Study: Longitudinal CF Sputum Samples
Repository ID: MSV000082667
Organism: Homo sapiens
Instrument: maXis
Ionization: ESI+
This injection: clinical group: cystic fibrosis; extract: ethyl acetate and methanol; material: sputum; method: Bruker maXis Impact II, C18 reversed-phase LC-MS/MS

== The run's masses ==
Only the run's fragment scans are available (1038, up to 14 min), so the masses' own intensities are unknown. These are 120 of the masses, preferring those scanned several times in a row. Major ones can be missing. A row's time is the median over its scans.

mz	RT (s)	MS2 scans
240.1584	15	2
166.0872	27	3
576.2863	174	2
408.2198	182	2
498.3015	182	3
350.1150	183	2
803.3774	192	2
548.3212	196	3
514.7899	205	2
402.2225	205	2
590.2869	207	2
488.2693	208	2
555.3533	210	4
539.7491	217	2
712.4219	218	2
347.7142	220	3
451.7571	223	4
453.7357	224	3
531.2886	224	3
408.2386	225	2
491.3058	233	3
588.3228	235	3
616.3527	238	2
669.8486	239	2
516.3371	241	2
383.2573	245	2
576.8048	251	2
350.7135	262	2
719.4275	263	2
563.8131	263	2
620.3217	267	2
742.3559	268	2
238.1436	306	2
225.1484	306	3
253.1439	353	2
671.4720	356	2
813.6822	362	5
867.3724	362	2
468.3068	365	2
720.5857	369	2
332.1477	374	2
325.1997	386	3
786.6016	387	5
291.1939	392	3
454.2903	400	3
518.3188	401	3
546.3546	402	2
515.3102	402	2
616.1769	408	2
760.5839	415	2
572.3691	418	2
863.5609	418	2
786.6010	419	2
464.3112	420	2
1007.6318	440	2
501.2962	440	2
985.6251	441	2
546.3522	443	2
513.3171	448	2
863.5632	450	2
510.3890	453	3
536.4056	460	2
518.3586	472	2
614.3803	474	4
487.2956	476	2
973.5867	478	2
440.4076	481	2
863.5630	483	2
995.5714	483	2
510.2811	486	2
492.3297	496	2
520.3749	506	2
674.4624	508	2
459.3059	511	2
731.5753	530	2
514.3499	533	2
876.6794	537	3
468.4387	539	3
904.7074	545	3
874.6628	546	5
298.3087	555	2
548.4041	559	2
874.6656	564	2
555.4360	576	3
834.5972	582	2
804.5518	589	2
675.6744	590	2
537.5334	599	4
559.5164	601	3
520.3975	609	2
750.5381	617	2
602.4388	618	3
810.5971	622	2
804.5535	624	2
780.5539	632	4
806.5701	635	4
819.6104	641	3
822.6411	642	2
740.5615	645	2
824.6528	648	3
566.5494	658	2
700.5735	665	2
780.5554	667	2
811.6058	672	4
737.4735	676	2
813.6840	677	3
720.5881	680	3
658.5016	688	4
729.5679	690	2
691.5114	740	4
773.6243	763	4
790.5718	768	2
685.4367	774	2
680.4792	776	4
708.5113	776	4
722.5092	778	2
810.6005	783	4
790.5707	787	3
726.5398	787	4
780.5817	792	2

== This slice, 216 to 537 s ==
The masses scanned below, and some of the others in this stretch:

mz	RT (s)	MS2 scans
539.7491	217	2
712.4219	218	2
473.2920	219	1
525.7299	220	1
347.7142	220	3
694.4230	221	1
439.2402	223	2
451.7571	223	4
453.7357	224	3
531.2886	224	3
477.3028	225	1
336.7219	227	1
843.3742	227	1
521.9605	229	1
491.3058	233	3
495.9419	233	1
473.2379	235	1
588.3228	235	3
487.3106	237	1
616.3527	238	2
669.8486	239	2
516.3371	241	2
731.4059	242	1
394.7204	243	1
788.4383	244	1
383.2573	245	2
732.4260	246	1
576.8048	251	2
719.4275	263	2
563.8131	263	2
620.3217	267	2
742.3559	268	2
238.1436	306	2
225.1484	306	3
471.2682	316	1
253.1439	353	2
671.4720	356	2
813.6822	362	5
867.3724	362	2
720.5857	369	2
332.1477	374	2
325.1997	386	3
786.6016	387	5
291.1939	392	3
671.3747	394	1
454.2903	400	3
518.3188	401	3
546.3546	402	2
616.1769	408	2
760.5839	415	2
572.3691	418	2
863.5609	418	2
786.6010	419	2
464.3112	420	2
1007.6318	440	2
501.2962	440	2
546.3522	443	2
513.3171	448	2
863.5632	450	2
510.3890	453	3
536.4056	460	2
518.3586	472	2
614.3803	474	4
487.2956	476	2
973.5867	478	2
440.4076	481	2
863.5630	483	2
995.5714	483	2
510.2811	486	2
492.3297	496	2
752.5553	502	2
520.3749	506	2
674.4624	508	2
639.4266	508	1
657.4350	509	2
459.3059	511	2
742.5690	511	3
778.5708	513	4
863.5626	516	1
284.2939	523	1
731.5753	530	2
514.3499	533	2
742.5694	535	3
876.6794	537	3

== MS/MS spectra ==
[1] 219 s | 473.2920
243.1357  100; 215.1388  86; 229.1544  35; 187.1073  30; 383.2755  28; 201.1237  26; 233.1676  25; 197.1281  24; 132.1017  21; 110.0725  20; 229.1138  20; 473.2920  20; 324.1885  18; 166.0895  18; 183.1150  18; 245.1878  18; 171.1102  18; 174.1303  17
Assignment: Ion formula probably C22H41N4O7+. A better scan would help confirm this. Estimated probability 0.66.
Peak assignments: 132.1017: C6H14NO2+ | 183.1150: C14H15+ | 187.1073: C8H15N2O3+ | 197.1281: C10H17N2O2+ | 201.1237: C9H17N2O3+ | 215.1388: C10H19N2O3+ | 229.1138: C5H17N4O6+ | 229.1544: C11H21N2O3+ | 473.2920: C22H41N4O7+ precursor

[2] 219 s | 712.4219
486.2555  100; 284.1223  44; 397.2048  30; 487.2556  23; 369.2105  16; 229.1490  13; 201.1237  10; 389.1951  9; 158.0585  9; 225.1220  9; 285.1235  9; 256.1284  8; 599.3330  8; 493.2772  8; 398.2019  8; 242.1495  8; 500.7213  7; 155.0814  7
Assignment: Likely formula C33H57N7O10 ([M+H]+, ion C33H58N7O10+). A better scan would help confirm this. Estimated probability 0.85.
Peak assignments: 155.0814: C7H11N2O2+ | 201.1237: C9H17N2O3+ | 225.1220: C11H17N2O3+ | 242.1495: C11H20N3O3+ | 284.1223: C12H18N3O5+ | 486.2555: C21H36N5O8+

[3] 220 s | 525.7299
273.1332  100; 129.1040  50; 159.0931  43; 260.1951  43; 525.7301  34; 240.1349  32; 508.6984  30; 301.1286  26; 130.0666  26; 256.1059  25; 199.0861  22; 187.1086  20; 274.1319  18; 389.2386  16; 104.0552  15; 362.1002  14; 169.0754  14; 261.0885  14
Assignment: No confident formula. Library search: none.

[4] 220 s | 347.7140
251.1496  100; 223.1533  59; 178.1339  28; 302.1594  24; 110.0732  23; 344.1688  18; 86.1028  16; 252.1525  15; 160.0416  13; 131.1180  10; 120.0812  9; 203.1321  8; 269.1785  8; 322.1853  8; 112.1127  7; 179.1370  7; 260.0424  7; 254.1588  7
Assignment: Small ions: 120.0812 C8H10N+, 112.1127 C7H14N+. No confident formula. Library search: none.

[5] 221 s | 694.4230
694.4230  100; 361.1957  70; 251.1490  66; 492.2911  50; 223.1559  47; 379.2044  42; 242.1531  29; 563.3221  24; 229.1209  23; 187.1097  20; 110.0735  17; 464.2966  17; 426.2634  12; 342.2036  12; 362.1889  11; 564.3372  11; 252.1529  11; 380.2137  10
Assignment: Likely formula C32H55N9O8 ([M+H]+, ion C32H56N9O8+). Estimated probability 0.89.
Peak assignments: 242.1531: C16H20NO+ | 694.4230: C32H56N9O8+ precursor

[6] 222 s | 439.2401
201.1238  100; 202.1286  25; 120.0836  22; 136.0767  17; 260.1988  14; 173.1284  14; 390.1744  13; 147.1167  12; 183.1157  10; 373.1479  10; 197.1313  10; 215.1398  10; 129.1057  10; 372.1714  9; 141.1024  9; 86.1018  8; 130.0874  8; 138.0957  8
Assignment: Ion formula probably C22H35N2O7+. A better scan would help confirm this. Estimated probability 0.66.
Peak assignments: 141.1024: C7H13N2O+ | 147.1167: C11H15+ | 173.1284: C8H17N2O2+ | 183.1157: C14H15+ | 197.1313: C15H17+ | 201.1238: C9H17N2O3+ | 215.1398: C10H19N2O3+ | 260.1988: C17H26NO+ (loss of C5H9NO6)

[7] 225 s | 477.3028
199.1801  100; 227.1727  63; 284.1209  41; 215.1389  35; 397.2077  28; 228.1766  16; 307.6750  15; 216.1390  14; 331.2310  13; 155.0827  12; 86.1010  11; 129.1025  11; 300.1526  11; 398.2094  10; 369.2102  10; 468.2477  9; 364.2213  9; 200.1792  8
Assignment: Small ions: 129.1025 C6H13N2O+. No confident formula. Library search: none.

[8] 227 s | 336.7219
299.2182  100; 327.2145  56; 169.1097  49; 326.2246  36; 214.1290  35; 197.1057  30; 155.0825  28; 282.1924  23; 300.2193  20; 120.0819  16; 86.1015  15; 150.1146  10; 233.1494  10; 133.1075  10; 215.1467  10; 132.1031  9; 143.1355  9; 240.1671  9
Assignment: No confident formula. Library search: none.

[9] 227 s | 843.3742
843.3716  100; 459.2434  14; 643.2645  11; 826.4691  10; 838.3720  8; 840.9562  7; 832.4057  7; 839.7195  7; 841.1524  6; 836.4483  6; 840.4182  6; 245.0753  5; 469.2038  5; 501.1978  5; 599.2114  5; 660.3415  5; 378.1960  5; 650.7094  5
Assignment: Ion formula probably C42H60NaO16+.

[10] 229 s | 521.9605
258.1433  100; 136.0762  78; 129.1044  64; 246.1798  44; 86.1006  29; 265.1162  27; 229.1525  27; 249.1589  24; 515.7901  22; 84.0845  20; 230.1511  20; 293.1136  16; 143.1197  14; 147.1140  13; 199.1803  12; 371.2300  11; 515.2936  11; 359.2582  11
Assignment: Small ions: 136.0762 C8H10NO+. No confident formula. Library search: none.

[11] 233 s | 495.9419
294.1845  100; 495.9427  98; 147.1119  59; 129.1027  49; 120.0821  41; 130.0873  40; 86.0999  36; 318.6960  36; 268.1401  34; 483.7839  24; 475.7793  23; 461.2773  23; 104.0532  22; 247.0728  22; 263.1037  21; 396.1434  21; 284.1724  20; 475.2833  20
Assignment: Small ions: 147.1119 C6H15N2O2+, 129.1027 C6H13N2O+. No confident formula. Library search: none.

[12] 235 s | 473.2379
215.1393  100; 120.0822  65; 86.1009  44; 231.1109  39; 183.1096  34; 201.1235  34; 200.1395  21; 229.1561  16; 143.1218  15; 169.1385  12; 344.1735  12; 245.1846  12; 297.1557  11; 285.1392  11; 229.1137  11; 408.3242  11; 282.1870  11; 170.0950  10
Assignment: Likely formula C24H32N4O6 ([M+H]+, ion C24H33N4O6+). A better scan would help confirm this. Estimated probability 0.86.
Structure candidates for C24H32N4O6 [M+H]+, most likely first: 0.14 CC(C)C(NC(=O)C1CCCN1C(=O)C(Cc1ccccc1)NC(=O)C1CCC(=O)N1)C(=O)O (in silico) | 0.86 not listed
Peak assignments: 170.0950: C12H12N+ | 183.1096: C4H15N4O4+ | 200.1395: C9H18N3O2+ | 201.1235: C9H17N2O3+ | 215.1393: C10H19N2O3+ | 229.1137: C5H17N4O6+ | 231.1109: C13H15N2O2+ | 245.1846: C12H25N2O3+ | 297.1557: C13H21N4O4+ (loss of C11H12O2) | 344.1735: C22H22N3O+

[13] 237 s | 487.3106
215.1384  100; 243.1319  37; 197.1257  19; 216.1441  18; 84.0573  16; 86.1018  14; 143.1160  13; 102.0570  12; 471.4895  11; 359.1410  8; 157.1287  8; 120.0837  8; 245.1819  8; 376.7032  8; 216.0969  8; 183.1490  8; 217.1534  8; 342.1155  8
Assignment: Ion formula probably C23H43N4O7+. Estimated probability 0.59.
Peak assignments: 183.1490: C10H19N2O+ | 215.1384: C10H19N2O3+ | 216.0969: C8H14N3O4+ | 217.1534: C10H21N2O3+ | 243.1319: C11H19N2O4+

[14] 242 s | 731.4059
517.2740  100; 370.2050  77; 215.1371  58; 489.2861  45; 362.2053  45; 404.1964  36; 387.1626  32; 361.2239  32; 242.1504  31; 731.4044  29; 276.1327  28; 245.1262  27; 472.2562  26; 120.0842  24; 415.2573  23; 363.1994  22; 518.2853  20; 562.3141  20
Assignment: Likely formula C35H54N8O9 ([M+H]+, ion C35H55N8O9+). A better scan would help confirm this. Estimated probability 0.74.
Peak assignments: 242.1504: C11H20N3O3+ | 276.1327: C14H18N3O3+ | 404.1964: C24H26N3O3+ | 731.4044: C35H55N8O9+ precursor

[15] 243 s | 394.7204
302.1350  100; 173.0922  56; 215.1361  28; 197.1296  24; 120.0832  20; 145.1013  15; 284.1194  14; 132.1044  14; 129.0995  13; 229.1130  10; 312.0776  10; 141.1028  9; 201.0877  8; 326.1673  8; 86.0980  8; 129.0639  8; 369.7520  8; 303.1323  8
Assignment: Small ions: 145.1013 C11H13+, 141.1028 C7H13N2O+. No confident formula. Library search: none.

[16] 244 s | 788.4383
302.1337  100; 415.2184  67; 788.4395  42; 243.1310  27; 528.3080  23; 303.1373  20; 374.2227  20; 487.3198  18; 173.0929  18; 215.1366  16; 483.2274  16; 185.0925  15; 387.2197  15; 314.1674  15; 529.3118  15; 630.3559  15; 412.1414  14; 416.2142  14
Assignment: Likely formula C35H61N7O13 ([M+H]+, ion C35H62N7O13+). Estimated probability 0.87.
Peak assignments: 173.0929: C7H13N2O3+ | 185.0925: C8H13N2O3+ | 243.1310: C6H19N4O6+ | 314.1674: C9H24N5O7+ | 528.3080: C22H46N3O11+ | 788.4395: C35H62N7O13+ precursor

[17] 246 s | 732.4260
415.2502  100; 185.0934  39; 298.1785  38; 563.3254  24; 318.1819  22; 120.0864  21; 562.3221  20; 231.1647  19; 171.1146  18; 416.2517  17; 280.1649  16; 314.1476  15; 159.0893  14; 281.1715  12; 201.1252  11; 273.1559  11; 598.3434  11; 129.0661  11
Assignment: Likely formula C36H57N7O9 ([M+H]+, ion C36H58N7O9+). A better scan would help confirm this. Estimated probability 0.84.
Peak assignments: 129.0661: C5H9N2O2+ | 273.1559: C11H21N4O4+ | 280.1649: C14H22N3O3+

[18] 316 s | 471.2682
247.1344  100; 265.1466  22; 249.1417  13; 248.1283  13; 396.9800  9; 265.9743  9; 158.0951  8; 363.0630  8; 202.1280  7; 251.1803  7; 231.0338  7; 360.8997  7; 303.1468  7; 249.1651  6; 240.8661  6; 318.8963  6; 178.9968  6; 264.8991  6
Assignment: Ion formula probably C26H40NaO6+. This ion alone may not settle the call.

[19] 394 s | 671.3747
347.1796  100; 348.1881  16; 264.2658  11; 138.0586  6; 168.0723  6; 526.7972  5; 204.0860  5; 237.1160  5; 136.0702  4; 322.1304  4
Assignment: Ion formula probably C36H56NaO10+. Estimated probability 0.82.

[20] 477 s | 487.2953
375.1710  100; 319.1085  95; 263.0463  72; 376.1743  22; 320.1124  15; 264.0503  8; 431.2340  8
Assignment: [M+H]+ of C29H43O4P; best candidate, uncertain: CC(C)(C)c1cc2c(c(C(C)(C)C)c1)OP(=O)(O)Oc1c(cc(C(C)(C)C)cc1C(C)(C)C)C2. Estimated probability 0.58.
Structure candidates for C29H43O4P [M+H]+, most likely first: 0.58 CC(C)(C)c1cc2c(c(C(C)(C)C)c1)OP(=O)(O)Oc1c(cc(C(C)(C)C)cc1C(C)(C)C)C2 | 0.42 not listed
Peak assignments: 319.1085: C17H20O4P+ (loss of C12H24) | 375.1710: C21H28O4P+ (loss of C8H16) | 431.2340: C25H36O4P+ (loss of C4H8)

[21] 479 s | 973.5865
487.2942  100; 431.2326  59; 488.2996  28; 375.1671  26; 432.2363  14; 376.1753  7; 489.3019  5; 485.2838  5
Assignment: Appears at about the same time as scan 20, and together they fit one molecule, C29H43O4P, as [M+H]+ there and [2M+H]+ here. That would make the ion C58H87O8P2+.
Peak assignments: 375.1671: C14H33O7P2+

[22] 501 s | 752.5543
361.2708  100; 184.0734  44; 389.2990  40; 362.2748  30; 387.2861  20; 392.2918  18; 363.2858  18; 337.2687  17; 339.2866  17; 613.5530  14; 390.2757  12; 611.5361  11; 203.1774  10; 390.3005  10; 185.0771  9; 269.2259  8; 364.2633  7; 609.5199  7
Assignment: Ion formula C43H79NO7P+; adduct and structure open. Estimated probability 0.99.
Peak assignments: 184.0734: C5H15NO4P+ | 203.1774: C15H23+ | 269.2259: C20H29+ | 339.2866: C21H39O3+ | 361.2708: C23H37O3+ | 363.2858: C23H39O3+ | 364.2633: C25H34NO+ | 387.2861: C25H39O3+ | 611.5361: C41H71O3+ (loss of C2H8NO4P) | 613.5530: C41H73O3+ (loss of C2H6NO4P)

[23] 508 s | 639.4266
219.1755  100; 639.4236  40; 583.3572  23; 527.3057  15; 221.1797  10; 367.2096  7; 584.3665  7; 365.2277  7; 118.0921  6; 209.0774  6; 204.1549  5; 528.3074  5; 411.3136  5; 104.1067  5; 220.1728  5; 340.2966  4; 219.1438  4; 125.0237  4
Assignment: Ion formula probably C39H59O7+. This ion alone may not settle the call. Estimated probability 0.62.
Peak assignments: 125.0237: C6H5O3+ | 219.1755: C15H23O+ | 367.2096: C20H31O6+ | 583.3572: C35H51O7+ (loss of C4H8) | 639.4236: C39H59O7+ precursor

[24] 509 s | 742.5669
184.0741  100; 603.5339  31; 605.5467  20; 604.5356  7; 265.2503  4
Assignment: Likely formula C42H80NO7P ([M+H]+, ion C42H81NO7P+). Estimated probability 0.90. Class: Glycerophospholipids.
Peak assignments: 265.2503: C18H33O+ | 603.5339: C39H71O4+ (loss of C3H10NO3P) | 605.5467: C39H73O4+ (loss of C3H8NO3P)

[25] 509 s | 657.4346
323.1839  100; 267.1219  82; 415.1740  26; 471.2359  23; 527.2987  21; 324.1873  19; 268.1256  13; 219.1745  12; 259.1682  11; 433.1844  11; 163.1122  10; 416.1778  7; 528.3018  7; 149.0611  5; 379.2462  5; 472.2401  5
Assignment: [M+H]+ of C39H60O8; best candidate, uncertain: CC(C)(C)c1cc(CCC(=O)OCC(CO)(CO)COC(=O)CCc2cc(C(C)(C)C)c(O)c(C(C)(C)C)c2)cc(C(C)(C)C)c1O. Estimated probability 0.65. Class: Benzene and substituted derivatives.
Structure candidates for C39H60O8 [M+H]+, most likely first: 0.65 CC(C)(C)c1cc(CCC(=O)OCC(CO)(CO)COC(=O)CCc2cc(C(C)(C)C)c(O)c(C(C)(C)C)c2)cc(C(C)(C)C)c1O | 0.07 CC(C)(C)c1cc(CCC(=O)OCC(C)(COC(=O)CCc2cc(C(C)(C)C)c(O)c(C(C)(C)C)c2)C(O)O)cc(C(C)(C)C)c1O | 0.28 not listed
Peak assignments: 163.1122: C11H15O+ | 219.1745: C15H23O+ | 259.1682: C17H23O2+ | 267.1219: C14H19O5+ | 323.1839: C18H27O5+ | 379.2462: C22H35O5+ | 415.1740: C23H27O7+ | 433.1844: C23H29O8+ | 471.2359: C27H35O7+ (loss of C12H26O) | 527.2987: C31H43O7+ (loss of C8H18O)

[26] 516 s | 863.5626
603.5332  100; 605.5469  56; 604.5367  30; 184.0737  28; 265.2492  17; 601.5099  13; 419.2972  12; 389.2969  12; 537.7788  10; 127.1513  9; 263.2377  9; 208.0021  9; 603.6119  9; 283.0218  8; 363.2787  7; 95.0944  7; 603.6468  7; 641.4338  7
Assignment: Likely formula C45H83O13P ([M+H]+, ion C45H84O13P+). Estimated probability 0.83.
Peak assignments: 263.2377: C18H31O+ | 419.2972: C22H43O7+ | 603.5332: C39H71O4+ | 605.5469: C39H73O4+ | 641.4338: C32H66O10P+

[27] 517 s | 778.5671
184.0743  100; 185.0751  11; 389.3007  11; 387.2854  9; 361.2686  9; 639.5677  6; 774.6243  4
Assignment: Ion formula C45H81NO7P+; adduct and structure open. Estimated probability 0.96. Class: Glycerophospholipids.
Peak assignments: 387.2854: C25H39O3+ | 639.5677: C43H75O3+ (loss of C2H6NO4P)

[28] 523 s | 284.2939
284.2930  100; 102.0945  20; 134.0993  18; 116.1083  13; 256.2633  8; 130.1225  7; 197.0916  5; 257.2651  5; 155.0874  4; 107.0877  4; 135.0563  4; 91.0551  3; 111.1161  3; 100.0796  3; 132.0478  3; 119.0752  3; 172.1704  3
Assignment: Ion formula probably C18H38NO+.

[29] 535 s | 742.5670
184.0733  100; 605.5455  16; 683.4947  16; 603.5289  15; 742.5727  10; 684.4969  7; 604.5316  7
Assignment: Likely formula C42H80NO7P ([M+H]+, ion C42H81NO7P+). Estimated probability 0.91. Class: Glycerophospholipids.
Peak assignments: 184.0733: C5H15NO4P+ | 605.5455: C39H73O4+ (loss of C3H8NO3P) | 683.4947: C39H72O7P+ (loss of C3H9N) | 742.5727: C42H81NO7P+ precursor

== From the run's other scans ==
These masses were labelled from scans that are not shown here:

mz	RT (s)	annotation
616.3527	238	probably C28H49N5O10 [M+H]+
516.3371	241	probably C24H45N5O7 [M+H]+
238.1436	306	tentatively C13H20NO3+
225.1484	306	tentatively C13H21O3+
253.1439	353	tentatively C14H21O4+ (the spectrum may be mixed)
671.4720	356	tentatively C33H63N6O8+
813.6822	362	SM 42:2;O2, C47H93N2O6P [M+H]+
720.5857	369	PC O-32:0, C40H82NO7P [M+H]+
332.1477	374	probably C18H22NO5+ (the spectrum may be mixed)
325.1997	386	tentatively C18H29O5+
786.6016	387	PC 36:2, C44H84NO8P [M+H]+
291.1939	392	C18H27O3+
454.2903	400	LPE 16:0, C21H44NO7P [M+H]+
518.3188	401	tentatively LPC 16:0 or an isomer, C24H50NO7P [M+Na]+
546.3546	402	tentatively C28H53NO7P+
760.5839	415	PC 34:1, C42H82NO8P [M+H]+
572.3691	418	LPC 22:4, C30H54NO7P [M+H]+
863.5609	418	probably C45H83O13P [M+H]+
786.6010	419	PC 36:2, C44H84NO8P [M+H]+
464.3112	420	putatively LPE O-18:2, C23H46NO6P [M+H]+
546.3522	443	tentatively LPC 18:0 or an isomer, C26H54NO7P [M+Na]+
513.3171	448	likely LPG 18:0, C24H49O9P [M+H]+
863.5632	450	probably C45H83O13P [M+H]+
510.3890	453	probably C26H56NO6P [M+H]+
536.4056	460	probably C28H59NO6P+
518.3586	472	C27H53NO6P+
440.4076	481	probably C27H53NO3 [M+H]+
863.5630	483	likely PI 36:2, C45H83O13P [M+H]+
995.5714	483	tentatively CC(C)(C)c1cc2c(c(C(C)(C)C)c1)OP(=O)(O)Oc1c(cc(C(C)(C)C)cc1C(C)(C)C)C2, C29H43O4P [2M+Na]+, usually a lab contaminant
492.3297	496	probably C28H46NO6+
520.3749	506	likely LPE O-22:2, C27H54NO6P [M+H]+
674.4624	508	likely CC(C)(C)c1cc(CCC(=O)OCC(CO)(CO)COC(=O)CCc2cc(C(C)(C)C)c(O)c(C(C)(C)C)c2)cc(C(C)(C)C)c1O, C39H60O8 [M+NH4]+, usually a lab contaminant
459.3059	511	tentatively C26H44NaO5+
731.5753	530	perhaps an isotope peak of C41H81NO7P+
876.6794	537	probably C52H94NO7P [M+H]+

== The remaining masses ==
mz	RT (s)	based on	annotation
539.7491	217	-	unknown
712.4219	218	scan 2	probably C33H57N7O10 [M+H]+
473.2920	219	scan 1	tentatively C22H41N4O7+
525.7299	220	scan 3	unknown
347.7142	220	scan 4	unknown
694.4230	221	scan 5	probably C32H55N9O8 [M+H]+
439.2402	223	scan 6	tentatively C22H35N2O7+
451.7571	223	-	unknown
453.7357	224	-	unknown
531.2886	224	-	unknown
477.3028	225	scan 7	unknown
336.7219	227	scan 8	unknown
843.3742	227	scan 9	tentatively C42H60NaO16+
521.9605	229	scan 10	unknown
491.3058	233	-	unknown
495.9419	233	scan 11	unknown
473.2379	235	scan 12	probably C24H32N4O6 [M+H]+
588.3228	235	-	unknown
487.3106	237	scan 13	tentatively C23H43N4O7+
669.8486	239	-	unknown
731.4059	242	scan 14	probably C35H54N8O9 [M+H]+
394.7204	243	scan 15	unknown
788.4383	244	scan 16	probably C35H61N7O13 [M+H]+
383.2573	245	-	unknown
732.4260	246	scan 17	probably C36H57N7O9 [M+H]+
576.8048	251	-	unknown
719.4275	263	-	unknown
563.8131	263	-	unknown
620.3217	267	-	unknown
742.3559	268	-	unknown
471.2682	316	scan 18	tentatively C26H40NaO6+
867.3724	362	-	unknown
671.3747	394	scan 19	tentatively C36H56NaO10+
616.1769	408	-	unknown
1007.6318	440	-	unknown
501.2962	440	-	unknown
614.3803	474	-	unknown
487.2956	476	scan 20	tentatively CC(C)(C)c1cc2c(c(C(C)(C)C)c1)OP(=O)(O)Oc1c(cc(C(C)(C)C)cc1C(C)(C)C)C2, C29H43O4P [M+H]+, usually a lab contaminant
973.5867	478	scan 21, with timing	probably [2M+H]+ of the molecule that gives 487.2956 (C29H43O4P), usually a lab contaminant
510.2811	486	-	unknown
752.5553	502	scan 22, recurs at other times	C43H79NO7P+ (perhaps background, or a peak's tail)
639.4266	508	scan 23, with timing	probably [M+H-H2O]+ of the molecule that gives 674.4624 (C39H60O8), usually a lab contaminant
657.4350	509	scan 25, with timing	probably [M+H]+ of the molecule that gives 674.4624 (C39H60O8), usually a lab contaminant
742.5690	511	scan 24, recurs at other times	probably C42H80NO7P [M+H]+ (perhaps background, or a peak's tail)
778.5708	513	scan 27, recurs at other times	C45H81NO7P+ (perhaps background, or a peak's tail)
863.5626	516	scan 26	probably C45H83O13P [M+H]+
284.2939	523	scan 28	tentatively C18H38NO+
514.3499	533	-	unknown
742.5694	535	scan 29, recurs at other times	probably C42H80NO7P [M+H]+ (perhaps background, or a peak's tail)

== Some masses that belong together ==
- At 476 s, 2 masses probably come from one molecule, tentatively CC(C)(C)c1cc2c(c(C(C)(C)C)c1)OP(=O)(O)Oc1c(cc(C(C)(C)C)cc1C(C)(C)C)C2 (C29H43O4P), usually a lab contaminant: 487.2956 [M+H]+ and 973.5867 [2M+H]+.
- At 508 s, 3 masses probably come from one molecule, likely CC(C)(C)c1cc(CCC(=O)OCC(CO)(CO)COC(=O)CCc2cc(C(C)(C)C)c(O)c(C(C)(C)C)c2)cc(C(C)(C)C)c1O (C39H60O8), usually a lab contaminant: 674.4624 [M+NH4]+, 657.4350 [M+H]+ and 639.4266 [M+H-H2O]+.